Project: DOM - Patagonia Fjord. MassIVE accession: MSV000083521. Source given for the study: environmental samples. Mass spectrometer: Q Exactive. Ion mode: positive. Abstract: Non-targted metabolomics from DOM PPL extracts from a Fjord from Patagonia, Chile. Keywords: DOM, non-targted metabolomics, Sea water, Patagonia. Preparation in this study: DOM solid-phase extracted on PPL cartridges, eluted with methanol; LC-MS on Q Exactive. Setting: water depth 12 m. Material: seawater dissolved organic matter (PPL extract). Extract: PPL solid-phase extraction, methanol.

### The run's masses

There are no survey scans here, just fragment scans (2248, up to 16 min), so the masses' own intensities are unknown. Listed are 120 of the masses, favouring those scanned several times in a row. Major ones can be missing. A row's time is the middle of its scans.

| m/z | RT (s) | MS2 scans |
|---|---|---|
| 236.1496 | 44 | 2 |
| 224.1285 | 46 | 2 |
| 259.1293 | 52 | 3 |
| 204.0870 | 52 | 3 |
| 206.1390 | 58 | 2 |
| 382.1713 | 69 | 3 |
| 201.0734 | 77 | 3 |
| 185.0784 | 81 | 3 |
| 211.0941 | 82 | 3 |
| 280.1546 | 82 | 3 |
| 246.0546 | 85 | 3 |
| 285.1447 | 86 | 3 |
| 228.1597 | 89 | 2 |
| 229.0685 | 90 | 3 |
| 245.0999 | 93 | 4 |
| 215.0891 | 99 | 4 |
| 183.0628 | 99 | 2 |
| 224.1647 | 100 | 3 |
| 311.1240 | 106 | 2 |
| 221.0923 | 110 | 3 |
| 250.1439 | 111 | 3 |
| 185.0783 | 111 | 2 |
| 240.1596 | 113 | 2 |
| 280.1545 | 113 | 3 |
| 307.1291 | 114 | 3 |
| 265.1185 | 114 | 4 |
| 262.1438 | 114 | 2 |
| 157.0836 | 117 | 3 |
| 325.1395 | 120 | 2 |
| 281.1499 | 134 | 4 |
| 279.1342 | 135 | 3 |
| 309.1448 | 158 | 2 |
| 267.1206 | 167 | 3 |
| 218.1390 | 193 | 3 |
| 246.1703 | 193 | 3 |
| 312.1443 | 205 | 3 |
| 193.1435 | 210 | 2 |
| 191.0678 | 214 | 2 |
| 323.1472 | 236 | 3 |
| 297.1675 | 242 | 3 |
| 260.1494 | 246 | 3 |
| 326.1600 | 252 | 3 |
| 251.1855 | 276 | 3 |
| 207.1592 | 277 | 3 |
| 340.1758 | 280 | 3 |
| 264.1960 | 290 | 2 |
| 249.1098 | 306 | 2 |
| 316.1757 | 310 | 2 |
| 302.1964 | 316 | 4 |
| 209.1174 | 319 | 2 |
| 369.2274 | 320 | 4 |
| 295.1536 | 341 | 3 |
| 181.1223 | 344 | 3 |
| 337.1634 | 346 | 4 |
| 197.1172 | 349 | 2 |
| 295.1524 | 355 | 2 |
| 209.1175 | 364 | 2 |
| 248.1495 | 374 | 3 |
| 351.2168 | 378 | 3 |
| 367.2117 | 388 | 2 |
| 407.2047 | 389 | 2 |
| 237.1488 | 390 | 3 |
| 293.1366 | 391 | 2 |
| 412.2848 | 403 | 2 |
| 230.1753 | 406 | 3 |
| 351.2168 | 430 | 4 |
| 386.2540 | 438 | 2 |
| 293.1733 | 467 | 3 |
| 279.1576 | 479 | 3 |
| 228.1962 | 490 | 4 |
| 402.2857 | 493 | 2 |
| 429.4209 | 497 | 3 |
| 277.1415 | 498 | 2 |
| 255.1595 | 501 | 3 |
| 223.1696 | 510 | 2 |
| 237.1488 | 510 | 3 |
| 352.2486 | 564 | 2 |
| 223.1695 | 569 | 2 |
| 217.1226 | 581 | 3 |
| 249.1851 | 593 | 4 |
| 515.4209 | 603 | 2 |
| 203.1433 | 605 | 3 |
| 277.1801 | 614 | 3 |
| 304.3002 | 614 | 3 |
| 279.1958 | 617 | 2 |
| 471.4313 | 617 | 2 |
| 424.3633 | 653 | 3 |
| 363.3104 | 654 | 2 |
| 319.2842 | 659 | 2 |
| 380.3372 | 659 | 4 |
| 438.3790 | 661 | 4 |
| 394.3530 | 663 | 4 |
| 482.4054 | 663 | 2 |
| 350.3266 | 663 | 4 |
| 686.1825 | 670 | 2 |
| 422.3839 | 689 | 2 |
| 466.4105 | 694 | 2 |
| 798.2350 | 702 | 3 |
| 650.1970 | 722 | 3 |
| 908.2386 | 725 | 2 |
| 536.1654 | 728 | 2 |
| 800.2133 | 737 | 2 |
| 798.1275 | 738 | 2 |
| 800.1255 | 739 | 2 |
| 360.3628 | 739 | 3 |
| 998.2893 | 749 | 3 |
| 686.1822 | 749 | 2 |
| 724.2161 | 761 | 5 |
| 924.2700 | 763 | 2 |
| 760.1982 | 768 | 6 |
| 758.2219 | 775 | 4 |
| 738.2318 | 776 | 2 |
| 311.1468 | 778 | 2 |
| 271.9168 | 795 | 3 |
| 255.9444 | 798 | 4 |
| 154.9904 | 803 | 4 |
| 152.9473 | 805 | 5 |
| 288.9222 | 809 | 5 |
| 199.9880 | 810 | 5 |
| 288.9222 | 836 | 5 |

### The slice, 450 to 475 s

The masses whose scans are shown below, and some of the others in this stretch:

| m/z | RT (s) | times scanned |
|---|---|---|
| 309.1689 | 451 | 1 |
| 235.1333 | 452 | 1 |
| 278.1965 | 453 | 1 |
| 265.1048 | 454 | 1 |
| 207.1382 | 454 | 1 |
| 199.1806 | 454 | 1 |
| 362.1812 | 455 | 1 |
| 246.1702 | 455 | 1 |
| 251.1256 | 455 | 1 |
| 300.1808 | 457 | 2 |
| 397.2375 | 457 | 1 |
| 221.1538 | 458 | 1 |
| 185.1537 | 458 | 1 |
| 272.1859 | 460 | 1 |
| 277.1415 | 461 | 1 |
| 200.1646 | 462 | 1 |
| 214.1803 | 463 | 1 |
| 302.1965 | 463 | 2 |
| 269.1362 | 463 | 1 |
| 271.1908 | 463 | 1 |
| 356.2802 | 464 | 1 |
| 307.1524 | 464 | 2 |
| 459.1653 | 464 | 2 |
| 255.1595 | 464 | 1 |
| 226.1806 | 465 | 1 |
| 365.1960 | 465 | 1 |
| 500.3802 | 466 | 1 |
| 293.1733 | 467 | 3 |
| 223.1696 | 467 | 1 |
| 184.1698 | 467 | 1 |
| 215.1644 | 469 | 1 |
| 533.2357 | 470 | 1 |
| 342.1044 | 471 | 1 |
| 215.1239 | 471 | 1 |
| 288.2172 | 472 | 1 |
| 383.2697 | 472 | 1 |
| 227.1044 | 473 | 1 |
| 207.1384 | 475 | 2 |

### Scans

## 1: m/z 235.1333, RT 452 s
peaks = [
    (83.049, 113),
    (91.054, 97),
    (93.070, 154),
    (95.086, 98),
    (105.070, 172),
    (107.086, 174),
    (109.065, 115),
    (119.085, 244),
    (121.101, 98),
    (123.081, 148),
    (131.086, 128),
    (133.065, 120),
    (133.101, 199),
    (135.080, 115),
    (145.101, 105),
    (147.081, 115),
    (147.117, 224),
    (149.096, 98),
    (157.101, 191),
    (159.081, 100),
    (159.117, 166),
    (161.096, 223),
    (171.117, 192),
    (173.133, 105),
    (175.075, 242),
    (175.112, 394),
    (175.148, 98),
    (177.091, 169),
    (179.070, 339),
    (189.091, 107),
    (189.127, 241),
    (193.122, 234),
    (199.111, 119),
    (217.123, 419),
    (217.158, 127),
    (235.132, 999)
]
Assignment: Ion formula C14H19O3+; adduct and structure open. Confidence 1.00.
Peak assignments:
- 83.049 C5H7O+ loss of C9H12O2
- 91.054 C7H7+ loss of C7H12O3
- 93.070 C7H9+ loss of C7H10O3
- 95.086 C7H11+ loss of C7H8O3
- 105.070 C8H9+ loss of C6H10O3
- 107.086 C8H11+ loss of C6H8O3
- 109.065 C7H9O+ loss of C7H10O2
- 119.085 C9H11+ loss of C5H8O3
- 131.086 C10H11+ loss of C4H8O3
- 133.065 C9H9O+ loss of C5H10O2
- 133.101 C10H13+ loss of C4H6O3
- 135.080 C9H11O+ loss of C5H8O2
- 145.101 C11H13+ loss of C3H6O3
- 147.081 C10H11O+ loss of C4H8O2
- 147.117 C11H15+ loss of C3H4O3
- 149.096 C10H13O+ loss of C4H6O2
- 157.101 C12H13+ loss of C2H6O3
- 159.081 C11H11O+ loss of C3H8O2
- 159.117 C12H15+ loss of C2H4O3
- 161.096 C11H13O+ loss of C3H6O2
- 171.117 C13H15+ loss of CH2O2 + H2O
- 173.133 C13H17+ loss of CH2O3
- 175.075 C11H11O2+ loss of C3H8O
- 175.112 C12H15O+ loss of C2H4O2
- 177.091 C11H13O2+ loss of C3H6O
- 179.070 C10H11O3+ loss of C4H8
- 189.091 C12H13O2+ loss of C2H6O
- 189.127 C13H17O+ loss of CH2O2
- 193.122 C12H17O2+ loss of C2H2O
- 199.111 C14H15O+ loss of 2 H2O
- 217.123 C14H17O2+ loss of H2O
- 235.132 precursor

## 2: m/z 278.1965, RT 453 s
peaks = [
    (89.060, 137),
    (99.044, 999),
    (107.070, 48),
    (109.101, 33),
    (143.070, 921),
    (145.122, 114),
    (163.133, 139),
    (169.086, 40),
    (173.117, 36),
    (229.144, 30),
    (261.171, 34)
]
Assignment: C13H28NO5+; most likely C13H24O5 as [M+NH4]+. No structure assigned. Confidence 0.99.
Peak assignments:
- 89.060 C4H9O2+ loss of C9H19NO3
- 99.044 C5H7O2+
- 107.070 C4H11O3+ loss of C9H17NO2
- 143.070 C7H11O3+
- 145.122 C8H17O2+ loss of C5H11NO3
- 163.133 C8H19O3+ loss of C5H9NO2
Structure candidates for C13H24O5 [M+NH4]+, most likely first:
- 2-(2-butoxyethoxy)ethyl 4-oxopentanoate, CCCCOCCOCCOC(=O)CCC(C)=O, p=0.40
- something else, p=0.60

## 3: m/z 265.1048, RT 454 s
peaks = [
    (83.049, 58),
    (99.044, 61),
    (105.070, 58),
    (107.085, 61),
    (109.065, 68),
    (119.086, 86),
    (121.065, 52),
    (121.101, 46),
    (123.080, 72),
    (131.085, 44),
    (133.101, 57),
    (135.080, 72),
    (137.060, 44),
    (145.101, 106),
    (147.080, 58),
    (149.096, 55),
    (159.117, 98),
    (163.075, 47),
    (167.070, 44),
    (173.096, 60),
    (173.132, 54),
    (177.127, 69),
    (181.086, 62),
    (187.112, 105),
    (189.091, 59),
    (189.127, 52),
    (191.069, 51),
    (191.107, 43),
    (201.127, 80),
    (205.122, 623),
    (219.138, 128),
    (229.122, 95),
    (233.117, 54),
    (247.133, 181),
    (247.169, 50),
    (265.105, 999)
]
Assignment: C12H18NaO5+; most likely C12H18O5 as [M+Na]+. No structure assigned.

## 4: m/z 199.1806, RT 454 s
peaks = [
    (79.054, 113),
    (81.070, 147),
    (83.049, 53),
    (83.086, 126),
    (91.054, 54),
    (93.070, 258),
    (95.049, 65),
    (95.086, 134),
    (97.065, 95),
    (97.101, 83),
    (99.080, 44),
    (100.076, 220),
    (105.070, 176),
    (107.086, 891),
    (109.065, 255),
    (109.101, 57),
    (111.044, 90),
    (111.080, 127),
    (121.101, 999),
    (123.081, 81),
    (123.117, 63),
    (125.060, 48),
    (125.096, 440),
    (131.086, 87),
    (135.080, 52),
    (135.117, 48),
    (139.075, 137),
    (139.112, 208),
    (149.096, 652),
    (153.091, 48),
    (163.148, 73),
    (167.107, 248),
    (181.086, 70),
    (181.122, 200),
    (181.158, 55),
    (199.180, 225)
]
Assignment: C11H23N2O+; most likely C11H22N2O as [M+H]+. No structure assigned. Confidence 0.85.
Peak assignments:
- 79.054 C6H7+
- 81.070 C6H9+ loss of C5H14N2O
- 83.049 C5H7O+ loss of C6H16N2
- 83.086 C6H11+ loss of C5H12N2O
- 91.054 C7H7+
- 93.070 C7H9+
- 95.049 C6H7O+
- 95.086 C7H11+ loss of C4H12N2O
- 97.065 C6H9O+ loss of C5H14N2
- 97.101 C7H13+ loss of C4H10N2O
- 99.080 C6H11O+ loss of C5H12N2
- 100.076 C5H10NO+ loss of C6H13N
- 105.070 C8H9+
- 107.086 C8H11+
- 109.065 C7H9O+
- 109.101 C8H13+ loss of C3H10N2O
- 111.080 C7H11O+ loss of C4H12N2
- 123.117 C9H15+ loss of C2H8N2O
- 125.096 C8H13O+ loss of C3H10N2
- 135.117 C10H15+
- 139.112 C9H15O+ loss of C2H8N2
- 199.180 precursor

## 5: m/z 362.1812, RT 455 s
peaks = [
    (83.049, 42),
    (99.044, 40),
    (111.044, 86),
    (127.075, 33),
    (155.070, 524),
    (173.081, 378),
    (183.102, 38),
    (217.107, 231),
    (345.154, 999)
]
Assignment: [M+NH4]+ of C16H24O8; best candidate, uncertain: 1,4,11,14-tetraoxacycloicosane-5,10,15,20-tetrone, O=C1CCCCC(=O)OCCOC(=O)CCCCC(=O)OCCO1. Confidence 0.53. Likely class: Carboxylic acids and derivatives.
Peak assignments:
- 83.049 C5H7O+
- 99.044 C5H7O2+
- 111.044 C6H7O2+
- 155.070 C8H11O3+
- 173.081 C8H13O4+ loss of C8H15NO4
- 217.107 C10H17O5+ loss of C6H11NO3
- 345.154 C16H25O8+ loss of NH3
Structure candidates for C16H24O8 [M+NH4]+, most likely first:
- 1,4,11,14-tetraoxacycloicosane-5,10,15,20-tetrone, O=C1CCCCC(=O)OCCOC(=O)CCCCC(=O)OCCO1, p=0.53
- 1,6,11,16-tetraoxacycloicosane-2,5,12,15-tetrone, O=C1CCC(=O)OCCCCOC(=O)CCC(=O)OCCCCO1, p=0.03
- something else, p=0.44

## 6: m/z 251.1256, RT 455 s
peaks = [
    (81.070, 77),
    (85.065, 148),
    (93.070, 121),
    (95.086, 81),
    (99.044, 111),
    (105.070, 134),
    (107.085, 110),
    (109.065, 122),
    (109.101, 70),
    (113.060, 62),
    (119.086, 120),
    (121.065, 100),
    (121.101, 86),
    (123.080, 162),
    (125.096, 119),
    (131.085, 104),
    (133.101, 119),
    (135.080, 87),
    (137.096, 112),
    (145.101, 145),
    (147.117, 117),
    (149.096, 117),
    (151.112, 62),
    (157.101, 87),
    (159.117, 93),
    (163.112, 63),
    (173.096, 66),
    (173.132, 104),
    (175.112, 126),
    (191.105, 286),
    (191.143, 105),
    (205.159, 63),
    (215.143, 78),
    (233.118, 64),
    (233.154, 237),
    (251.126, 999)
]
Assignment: C12H20NaO4+; most likely C12H20O4 as [M+Na]+. No structure assigned. Confidence 0.82.
Peak assignments:
- 81.070 C6H9+ loss of C6H11NaO4
- 85.065 C5H9O+ loss of C7H11NaO3
- 93.070 C7H9+ loss of C5H11NaO4
- 95.086 C7H11+ loss of C5H9NaO4
- 99.044 C5H7O2+ loss of C7H13NaO2
- 105.070 C8H9+
- 107.085 C8H11+ loss of C4H9NaO4
- 109.065 C7H9O+ loss of C5H11NaO3
- 109.101 C8H13+ loss of C4H7NaO4
- 113.060 C6H9O2+ loss of C6H11NaO2
- 119.086 C9H11+
- 121.065 C8H9O+
- 125.096 C8H13O+ loss of C4H7NaO3
- 131.085 C10H11+
- 133.101 C10H13+
- 135.080 C9H11O+
- 137.096 C9H13O+ loss of C3H7NaO3
- 145.101 C11H13+
- 147.117 C11H15+
- 149.096 C10H13O+
- 151.112 C10H15O+ loss of C2H5NaO3
- 157.101 C12H13+
- 159.117 C12H15+
- 163.112 C11H15O+
- 173.096 C12H13O+
- 175.112 C12H15O+
- 191.105 C10H16NaO2+ loss of C2H4O2
- 251.126 precursor

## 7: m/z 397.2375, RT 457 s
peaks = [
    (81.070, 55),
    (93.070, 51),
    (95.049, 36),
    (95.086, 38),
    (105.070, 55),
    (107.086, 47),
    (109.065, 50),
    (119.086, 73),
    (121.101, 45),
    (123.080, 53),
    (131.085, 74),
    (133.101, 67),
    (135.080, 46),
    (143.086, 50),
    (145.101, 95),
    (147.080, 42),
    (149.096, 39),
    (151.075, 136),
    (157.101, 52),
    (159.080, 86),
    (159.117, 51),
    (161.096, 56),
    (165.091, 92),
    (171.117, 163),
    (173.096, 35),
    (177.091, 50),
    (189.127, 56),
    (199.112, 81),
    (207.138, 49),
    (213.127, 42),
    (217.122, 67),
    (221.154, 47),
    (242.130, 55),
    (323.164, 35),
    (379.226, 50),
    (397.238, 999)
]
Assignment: Ion formula C25H33O4+; adduct and structure open. Confidence 1.00.
Peak assignments:
- 81.070 C6H9+
- 93.070 C7H9+
- 95.049 C6H7O+
- 95.086 C7H11+
- 105.070 C8H9+
- 107.086 C8H11+
- 109.065 C7H9O+
- 119.086 C9H11+
- 131.085 C10H11+
- 133.101 C10H13+
- 135.080 C9H11O+
- 143.086 C11H11+
- 145.101 C11H13+
- 147.080 C10H11O+
- 149.096 C10H13O+
- 151.075 C9H11O2+
- 157.101 C12H13+
- 159.080 C11H11O+
- 159.117 C12H15+
- 161.096 C11H13O+
- 165.091 C10H13O2+
- 171.117 C13H15+
- 173.096 C12H13O+
- 177.091 C11H13O2+
- 189.127 C13H17O+
- 199.112 C14H15O+ loss of C11H18O3
- 207.138 C13H19O2+ loss of C12H14O2
- 213.127 C15H17O+ loss of C10H16O3
- 217.122 C14H17O2+ loss of C11H16O2
- 221.154 C14H21O2+ loss of C11H12O2
- 242.130 C16H18O2+•
- 323.164 C21H23O3+ loss of C4H10O
- 379.226 C25H31O3+ loss of H2O
- 397.238 precursor

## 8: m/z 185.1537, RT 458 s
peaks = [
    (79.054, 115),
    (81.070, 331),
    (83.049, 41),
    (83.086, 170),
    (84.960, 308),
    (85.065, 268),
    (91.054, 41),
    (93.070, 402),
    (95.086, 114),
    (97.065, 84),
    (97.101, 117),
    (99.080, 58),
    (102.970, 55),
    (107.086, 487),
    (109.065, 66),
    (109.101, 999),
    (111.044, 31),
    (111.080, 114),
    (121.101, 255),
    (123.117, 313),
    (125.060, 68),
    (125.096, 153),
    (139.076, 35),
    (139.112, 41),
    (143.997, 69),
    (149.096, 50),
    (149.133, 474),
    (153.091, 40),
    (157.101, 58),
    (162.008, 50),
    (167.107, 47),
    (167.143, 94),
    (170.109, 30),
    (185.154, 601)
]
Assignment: C11H21O2+; most likely C11H20O2 as [M+H]+. No structure assigned. Confidence 0.90.
Peak assignments:
- 79.054 C6H7+
- 81.070 C6H9+ loss of C5H12O2
- 83.049 C5H7O+ loss of C6H14O
- 83.086 C6H11+ loss of C5H10O2
- 85.065 C5H9O+ loss of C6H12O
- 91.054 C7H7+
- 93.070 C7H9+
- 95.086 C7H11+ loss of C4H10O2
- 97.065 C6H9O+ loss of C5H12O
- 97.101 C7H13+ loss of C4H8O2
- 99.080 C6H11O+ loss of C5H10O
- 107.086 C8H11+
- 109.101 C8H13+ loss of C3H8O2
- 111.080 C7H11O+ loss of C4H10O
- 123.117 C9H15+ loss of C2H6O2
- 125.096 C8H13O+ loss of C3H8O
- 139.112 C9H15O+ loss of C2H6O
- 149.133 C11H17+ loss of 2 H2O
- 167.143 C11H19O+ loss of H2O
- 185.154 precursor

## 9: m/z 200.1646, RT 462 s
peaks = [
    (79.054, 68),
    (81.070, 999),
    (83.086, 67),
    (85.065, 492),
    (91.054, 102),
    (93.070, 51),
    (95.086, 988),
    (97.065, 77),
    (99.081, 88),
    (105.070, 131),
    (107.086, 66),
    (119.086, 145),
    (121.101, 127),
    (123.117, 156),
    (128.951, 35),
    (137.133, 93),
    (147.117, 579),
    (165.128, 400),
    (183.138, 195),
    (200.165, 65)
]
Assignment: Ion formula C11H22NO2+; adduct and structure open. Confidence 0.96.
Peak assignments:
- 79.054 C6H7+
- 81.070 C6H9+ loss of C5H13NO2
- 83.086 C6H11+ loss of C5H11NO2
- 85.065 C5H9O+ loss of C6H13NO
- 91.054 C7H7+
- 93.070 C7H9+
- 95.086 C7H11+ loss of C4H11NO2
- 97.065 C6H9O+ loss of C5H13NO
- 99.081 C6H11O+ loss of C5H11NO
- 105.070 C8H9+
- 107.086 C8H11+
- 119.086 C9H11+
- 123.117 C9H15+ loss of C2H7NO2
- 137.133 C10H17+ loss of CH5NO2
- 147.117 C11H15+ loss of 2 H2O + NH3
- 165.128 C11H17O+ loss of H2O + NH3
- 183.138 C11H19O2+ loss of NH3
- 200.165 precursor

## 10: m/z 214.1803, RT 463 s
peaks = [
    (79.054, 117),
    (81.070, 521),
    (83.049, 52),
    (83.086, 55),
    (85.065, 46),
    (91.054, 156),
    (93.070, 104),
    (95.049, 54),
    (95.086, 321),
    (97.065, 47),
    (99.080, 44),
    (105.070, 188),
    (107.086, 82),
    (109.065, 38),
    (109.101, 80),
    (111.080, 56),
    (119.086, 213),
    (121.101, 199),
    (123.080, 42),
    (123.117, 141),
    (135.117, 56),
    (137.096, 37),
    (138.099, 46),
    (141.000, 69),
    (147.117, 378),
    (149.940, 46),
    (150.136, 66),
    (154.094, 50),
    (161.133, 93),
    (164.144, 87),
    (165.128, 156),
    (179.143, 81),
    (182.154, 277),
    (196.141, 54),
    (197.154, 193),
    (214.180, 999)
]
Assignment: Ion formula C12H24NO2+; adduct and structure open. Confidence 1.00.
Peak assignments:
- 79.054 C6H7+
- 81.070 C6H9+ loss of C6H15NO2
- 83.049 C5H7O+ loss of C7H17NO
- 83.086 C6H11+ loss of C6H13NO2
- 85.065 C5H9O+ loss of C7H15NO
- 91.054 C7H7+
- 93.070 C7H9+
- 95.049 C6H7O+
- 95.086 C7H11+ loss of C5H13NO2
- 97.065 C6H9O+ loss of C6H15NO
- 99.080 C6H11O+ loss of C6H13NO
- 105.070 C8H9+
- 107.086 C8H11+
- 109.065 C7H9O+
- 109.101 C8H13+ loss of C4H11NO2
- 111.080 C7H11O+ loss of C5H13NO
- 119.086 C9H11+
- 123.117 C9H15+ loss of C3H9NO2
- 135.117 C10H15+
- 137.096 C9H13O+
- 147.117 C11H15+
- 161.133 C12H17+ loss of 2 H2O + NH3
- 164.144 C11H18N+
- 165.128 C11H17O+
- 179.143 C12H19O+ loss of H2O + NH3
- 182.154 C11H20NO+ loss of CH4O
- 197.154 C12H21O2+ loss of NH3
- 214.180 precursor

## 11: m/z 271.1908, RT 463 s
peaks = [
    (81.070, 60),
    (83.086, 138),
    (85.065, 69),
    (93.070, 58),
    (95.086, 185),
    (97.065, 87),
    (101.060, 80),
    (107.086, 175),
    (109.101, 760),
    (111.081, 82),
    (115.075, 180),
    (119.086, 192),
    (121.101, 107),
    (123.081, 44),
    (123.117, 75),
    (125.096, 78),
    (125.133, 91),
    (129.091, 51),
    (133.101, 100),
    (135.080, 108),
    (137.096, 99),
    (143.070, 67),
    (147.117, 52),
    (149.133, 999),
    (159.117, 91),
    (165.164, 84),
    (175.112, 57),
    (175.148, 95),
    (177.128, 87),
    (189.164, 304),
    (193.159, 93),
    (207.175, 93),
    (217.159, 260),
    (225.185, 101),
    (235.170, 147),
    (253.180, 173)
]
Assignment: C15H27O4+; most likely C15H26O4 as [M+H]+. No structure assigned. Confidence 0.92.
Peak assignments:
- 81.070 C6H9+ loss of C9H18O4
- 83.086 C6H11+ loss of C9H16O4
- 85.065 C5H9O+ loss of C10H18O3
- 93.070 C7H9+ loss of C8H18O4
- 95.086 C7H11+ loss of C8H16O4
- 97.065 C6H9O+ loss of C9H18O3
- 101.060 C5H9O2+ loss of C10H18O2
- 107.086 C8H11+ loss of C7H16O4
- 109.101 C8H13+ loss of C7H14O4
- 111.081 C7H11O+ loss of C8H16O3
- 115.075 C6H11O2+ loss of C9H16O2
- 119.086 C9H11+
- 123.117 C9H15+ loss of C6H12O4
- 125.096 C8H13O+ loss of C7H14O3
- 125.133 C9H17+ loss of C6H10O4
- 129.091 C7H13O2+ loss of C8H14O2
- 133.101 C10H13+
- 135.080 C9H11O+
- 137.096 C9H13O+ loss of C6H14O3
- 143.070 C7H11O3+ loss of C8H16O
- 147.117 C11H15+
- 149.133 C11H17+ loss of C4H10O4
- 159.117 C12H15+
- 165.164 C12H21+ loss of C3H6O4
- 175.112 C12H15O+
- 175.148 C13H19+
- 177.128 C12H17O+
- 189.164 C14H21+
- 193.159 C13H21O+ loss of C2H6O3
- 207.175 C14H23O+ loss of CH2O2 + H2O
- 217.159 C15H21O+ loss of 3 H2O
- 225.185 C14H25O2+ loss of CH2O2
- 235.170 C15H23O2+ loss of 2 H2O
- 253.180 C15H25O3+ loss of H2O

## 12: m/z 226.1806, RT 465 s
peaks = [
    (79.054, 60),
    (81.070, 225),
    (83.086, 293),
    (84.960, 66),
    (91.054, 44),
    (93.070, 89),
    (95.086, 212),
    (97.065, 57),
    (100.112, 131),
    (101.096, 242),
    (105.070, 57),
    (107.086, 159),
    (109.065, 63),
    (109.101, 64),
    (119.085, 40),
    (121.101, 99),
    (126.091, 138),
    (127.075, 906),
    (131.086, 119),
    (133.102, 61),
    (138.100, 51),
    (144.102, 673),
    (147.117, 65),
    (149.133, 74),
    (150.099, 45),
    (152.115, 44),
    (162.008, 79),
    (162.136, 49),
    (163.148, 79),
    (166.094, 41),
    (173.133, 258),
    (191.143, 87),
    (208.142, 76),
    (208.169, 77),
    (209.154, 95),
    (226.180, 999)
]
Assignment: C13H24NO2+; most likely C13H23NO2 as [M+H]+. No structure assigned. Confidence 0.93.
Peak assignments:
- 79.054 C6H7+ loss of C7H17NO2
- 81.070 C6H9+ loss of C7H15NO2
- 83.086 C6H11+ loss of C7H13NO2
- 91.054 C7H7+
- 93.070 C7H9+ loss of C6H15NO2
- 95.086 C7H11+ loss of C6H13NO2
- 97.065 C6H9O+ loss of C7H15NO
- 100.112 C6H14N+ loss of C7H10O2
- 101.096 C6H13O+ loss of C7H11NO
- 105.070 C8H9+
- 107.086 C8H11+ loss of C5H13NO2
- 109.065 C7H9O+ loss of C6H15NO
- 109.101 C8H13+ loss of C5H11NO2
- 119.085 C9H11+
- 126.091 C7H12NO+ loss of C6H12O
- 127.075 C7H11O2+ loss of C6H13N
- 131.086 C10H11+
- 133.102 C10H13+
- 144.102 C7H14NO2+ loss of C6H10
- 147.117 C11H15+
- 149.133 C11H17+ loss of C2H7NO2
- 163.148 C12H19+ loss of CH5NO2
- 173.133 C13H17+ loss of 2 H2O + NH3
- 191.143 C13H19O+ loss of H2O + NH3
- 208.169 C13H22NO+ loss of H2O
- 209.154 C13H21O2+ loss of NH3
- 226.180 precursor

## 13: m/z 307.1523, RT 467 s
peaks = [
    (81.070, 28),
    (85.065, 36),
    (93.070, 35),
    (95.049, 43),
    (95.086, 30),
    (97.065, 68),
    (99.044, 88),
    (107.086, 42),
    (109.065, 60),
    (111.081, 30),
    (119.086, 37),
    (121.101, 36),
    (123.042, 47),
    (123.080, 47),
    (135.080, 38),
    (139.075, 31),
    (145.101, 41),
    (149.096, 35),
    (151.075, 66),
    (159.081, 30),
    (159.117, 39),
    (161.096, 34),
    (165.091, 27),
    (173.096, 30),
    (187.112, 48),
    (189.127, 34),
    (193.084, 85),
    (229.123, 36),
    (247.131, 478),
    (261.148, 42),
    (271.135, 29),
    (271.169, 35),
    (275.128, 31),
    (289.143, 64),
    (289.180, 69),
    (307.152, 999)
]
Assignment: C15H24NaO5+; most likely C15H24O5 as [M+Na]+. No structure assigned. Confidence 0.96.
Peak assignments:
- 81.070 C6H9+
- 85.065 C5H9O+
- 93.070 C7H9+
- 95.049 C6H7O+
- 95.086 C7H11+
- 97.065 C6H9O+
- 99.044 C5H7O2+
- 107.086 C8H11+
- 109.065 C7H9O+ loss of C8H15NaO4
- 111.081 C7H11O+ loss of C8H13NaO4
- 119.086 C9H11+ loss of C6H13NaO5
- 123.042 C5H8NaO2+ loss of C10H16O3
- 135.080 C9H11O+ loss of C6H13NaO4
- 139.075 C8H11O2+ loss of C7H13NaO3
- 145.101 C11H13+
- 149.096 C10H13O+ loss of C5H11NaO4
- 151.075 C9H11O2+ loss of C6H13NaO3
- 159.081 C11H11O+
- 159.117 C12H15+
- 161.096 C11H13O+
- 165.091 C10H13O2+ loss of C5H11NaO3
- 173.096 C12H13O+
- 187.112 C13H15O+
- 189.127 C13H17O+
- 193.084 C9H14NaO3+ loss of C6H10O2
- 229.123 C15H17O2+
- 247.131 C13H20NaO3+ loss of C2H4O2
- 307.152 precursor

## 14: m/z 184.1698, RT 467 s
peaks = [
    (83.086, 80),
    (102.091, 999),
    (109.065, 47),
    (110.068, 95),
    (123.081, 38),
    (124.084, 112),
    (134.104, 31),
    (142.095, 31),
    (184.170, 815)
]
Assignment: C11H22NO+; most likely C11H21NO as [M+H]+. No structure assigned. Confidence 0.96.
Peak assignments:
- 83.086 C6H11+ loss of C5H11NO
- 102.091 C5H12NO+ loss of C6H10
- 184.170 precursor

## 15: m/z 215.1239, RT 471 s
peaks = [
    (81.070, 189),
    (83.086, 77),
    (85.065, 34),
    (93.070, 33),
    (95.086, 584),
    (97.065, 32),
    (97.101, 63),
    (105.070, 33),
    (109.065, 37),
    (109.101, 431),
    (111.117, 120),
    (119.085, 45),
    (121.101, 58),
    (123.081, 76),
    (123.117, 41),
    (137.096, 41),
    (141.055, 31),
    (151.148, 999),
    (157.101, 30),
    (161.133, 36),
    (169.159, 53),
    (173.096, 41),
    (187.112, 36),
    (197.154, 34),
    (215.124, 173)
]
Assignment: Unknown.

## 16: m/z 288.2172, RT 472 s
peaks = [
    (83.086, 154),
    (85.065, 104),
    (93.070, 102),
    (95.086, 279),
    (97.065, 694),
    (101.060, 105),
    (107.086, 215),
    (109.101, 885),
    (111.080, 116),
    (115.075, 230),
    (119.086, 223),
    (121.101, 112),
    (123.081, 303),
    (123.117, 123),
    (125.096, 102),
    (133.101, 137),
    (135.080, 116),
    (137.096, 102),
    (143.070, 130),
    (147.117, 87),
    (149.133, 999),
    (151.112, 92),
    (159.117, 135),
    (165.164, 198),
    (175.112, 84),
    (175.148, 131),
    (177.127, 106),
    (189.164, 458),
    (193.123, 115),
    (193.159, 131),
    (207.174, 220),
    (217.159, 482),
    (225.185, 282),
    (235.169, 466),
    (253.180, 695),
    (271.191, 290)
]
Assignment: C15H30NO4+; most likely C15H26O4 as [M+NH4]+. No structure assigned. Confidence 0.97.
Peak assignments:
- 83.086 C6H11+
- 85.065 C5H9O+
- 93.070 C7H9+
- 95.086 C7H11+ loss of C8H19NO4
- 97.065 C6H9O+ loss of C9H21NO3
- 101.060 C5H9O2+ loss of C10H21NO2
- 107.086 C8H11+
- 109.101 C8H13+ loss of C7H17NO4
- 111.080 C7H11O+ loss of C8H19NO3
- 115.075 C6H11O2+ loss of C9H19NO2
- 119.086 C9H11+
- 123.117 C9H15+ loss of C6H15NO4
- 125.096 C8H13O+ loss of C7H17NO3
- 133.101 C10H13+
- 135.080 C9H11O+
- 137.096 C9H13O+
- 143.070 C7H11O3+ loss of C8H19NO
- 147.117 C11H15+
- 149.133 C11H17+
- 151.112 C10H15O+
- 159.117 C12H15+
- 165.164 C12H21+ loss of C3H9NO4
- 175.112 C12H15O+
- 175.148 C13H19+
- 177.127 C12H17O+
- 189.164 C14H21+
- 193.123 C12H17O2+
- 193.159 C13H21O+
- 207.174 C14H23O+
- 217.159 C15H21O+
- 225.185 C14H25O2+ loss of CH5NO2
- 235.169 C15H23O2+ loss of 2 H2O + NH3
- 253.180 C15H25O3+ loss of H2O + NH3
- 271.191 C15H27O4+ loss of NH3

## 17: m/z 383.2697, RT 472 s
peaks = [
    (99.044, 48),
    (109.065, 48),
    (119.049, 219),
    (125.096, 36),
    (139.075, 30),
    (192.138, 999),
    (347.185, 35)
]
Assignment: Ion formula C24H35N2O2+; adduct and structure open. Confidence 0.95.
Peak assignments:
- 99.044 C5H7O2+
- 109.065 C7H9O+
- 119.049 C8H7O+
- 192.138 C12H18NO+ loss of C12H17NO

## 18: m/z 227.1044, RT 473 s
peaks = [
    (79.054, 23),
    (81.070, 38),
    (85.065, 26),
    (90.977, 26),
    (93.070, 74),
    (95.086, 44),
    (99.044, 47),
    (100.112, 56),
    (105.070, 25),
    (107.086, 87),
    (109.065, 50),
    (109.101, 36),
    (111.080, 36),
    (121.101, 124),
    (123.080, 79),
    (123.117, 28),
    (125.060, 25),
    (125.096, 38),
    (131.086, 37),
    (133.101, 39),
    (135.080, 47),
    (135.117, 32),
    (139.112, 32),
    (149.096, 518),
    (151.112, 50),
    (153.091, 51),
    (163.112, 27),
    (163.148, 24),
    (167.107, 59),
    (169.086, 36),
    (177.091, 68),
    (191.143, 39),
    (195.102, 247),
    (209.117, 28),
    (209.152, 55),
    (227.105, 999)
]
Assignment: Ion formula C13H16NaO2+; adduct and structure open. Another ion of the same compound would help confirm this. Confidence 0.91.
Peak assignments:
- 79.054 C6H7+ loss of C7H9NaO2
- 81.070 C6H9+ loss of C7H7NaO2
- 85.065 C5H9O+ loss of C8H7NaO
- 93.070 C7H9+ loss of C6H7NaO2
- 95.086 C7H11+ loss of C6H5NaO2
- 99.044 C5H7O2+ loss of C8H9Na
- 105.070 C8H9+ loss of C5H7NaO2
- 107.086 C8H11+ loss of C5H5NaO2
- 109.065 C7H9O+ loss of C6H7NaO
- 109.101 C8H13+ loss of C5H3NaO2
- 111.080 C7H11O+ loss of C6H5NaO
- 123.117 C9H15+ loss of C4HNaO2
- 125.060 C7H9O2+ loss of C6H7Na
- 125.096 C8H13O+ loss of C5H3NaO
- 131.086 C10H11+ loss of C3H5NaO2
- 133.101 C10H13+ loss of C3H3NaO2
- 135.080 C9H11O+ loss of C4H5NaO
- 135.117 C10H15+ loss of C3HNaO2
- 139.112 C9H15O+ loss of C4HNaO
- 149.096 C10H13O+ loss of C3H3NaO
- 151.112 C10H15O+ loss of C3HNaO
- 153.091 C9H13O2+ loss of C4H3Na
- 163.112 C11H15O+ loss of C2HNaO
- 167.107 C10H15O2+ loss of C3HNa
- 177.091 C11H13O2+ loss of C2H3Na
- 227.105 precursor

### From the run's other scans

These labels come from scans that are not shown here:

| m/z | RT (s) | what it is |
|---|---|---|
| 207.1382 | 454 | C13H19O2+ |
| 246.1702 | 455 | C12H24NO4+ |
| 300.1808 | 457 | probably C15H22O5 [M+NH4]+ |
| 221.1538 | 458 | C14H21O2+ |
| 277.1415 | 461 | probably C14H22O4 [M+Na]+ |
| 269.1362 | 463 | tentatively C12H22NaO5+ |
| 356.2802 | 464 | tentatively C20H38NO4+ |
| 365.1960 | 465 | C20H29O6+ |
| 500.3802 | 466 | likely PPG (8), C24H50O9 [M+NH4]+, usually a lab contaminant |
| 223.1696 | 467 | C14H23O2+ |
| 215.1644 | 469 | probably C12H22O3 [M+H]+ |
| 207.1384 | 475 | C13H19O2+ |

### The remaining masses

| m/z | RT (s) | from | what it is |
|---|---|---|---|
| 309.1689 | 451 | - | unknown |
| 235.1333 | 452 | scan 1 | C14H19O3+ |
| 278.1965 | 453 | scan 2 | probably C13H24O5 [M+NH4]+ |
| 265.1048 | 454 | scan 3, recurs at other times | probably C12H18O5 [M+Na]+ (perhaps background, or a peak's tail) |
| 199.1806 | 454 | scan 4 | probably C11H22N2O [M+H]+ |
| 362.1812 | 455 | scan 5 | tentatively 1,4,11,14-tetraoxacycloicosane-5,10,15,20-tetrone, C16H24O8 [M+NH4]+, usually a lab contaminant |
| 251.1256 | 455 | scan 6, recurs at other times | probably C12H20O4 [M+Na]+ (perhaps background, or a peak's tail) |
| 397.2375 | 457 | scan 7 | C25H33O4+ |
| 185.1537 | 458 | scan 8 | probably C11H20O2 [M+H]+ |
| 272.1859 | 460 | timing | probably [M+NH4]+ of the molecule that gives 277.1415 (C14H22O4) |
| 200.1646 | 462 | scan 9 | C11H22NO2+ |
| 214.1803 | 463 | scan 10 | C12H24NO2+ |
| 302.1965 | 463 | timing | probably [M+NH4]+ of the molecule that gives 307.1524 (C15H24O5) |
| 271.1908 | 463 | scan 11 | probably C15H26O4 [M+H]+ |
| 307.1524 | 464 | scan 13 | probably C15H24O5 [M+Na]+ |
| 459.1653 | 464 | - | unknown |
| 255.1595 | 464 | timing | probably [M+H]+ of the molecule that gives 277.1415 (C14H22O4) |
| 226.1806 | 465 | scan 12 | probably C13H23NO2 [M+H]+ |
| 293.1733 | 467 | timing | probably [M+Na]+ of the molecule that gives 271.1908 (C15H26O4) |
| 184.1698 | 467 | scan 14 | probably C11H21NO [M+H]+ |
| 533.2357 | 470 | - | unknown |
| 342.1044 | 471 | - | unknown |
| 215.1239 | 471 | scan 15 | unknown |
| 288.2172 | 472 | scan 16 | probably C15H26O4 [M+NH4]+ |
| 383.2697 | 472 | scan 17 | C24H35N2O2+ |
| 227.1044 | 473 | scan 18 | probably C13H16NaO2+ |

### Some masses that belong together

- At 461 s, 3 masses probably come from one molecule, C14H22O4: 277.1415 [M+Na]+, 255.1595 [M+H]+ and 272.1859 [M+NH4]+.
- At 463 s, 2 masses probably come from one molecule, C15H26O4: 271.1908 [M+H]+ and 293.1733 [M+Na]+.
- At 464 s, 2 masses probably come from one molecule, C15H24O5: 307.1524 [M+Na]+ and 302.1965 [M+NH4]+.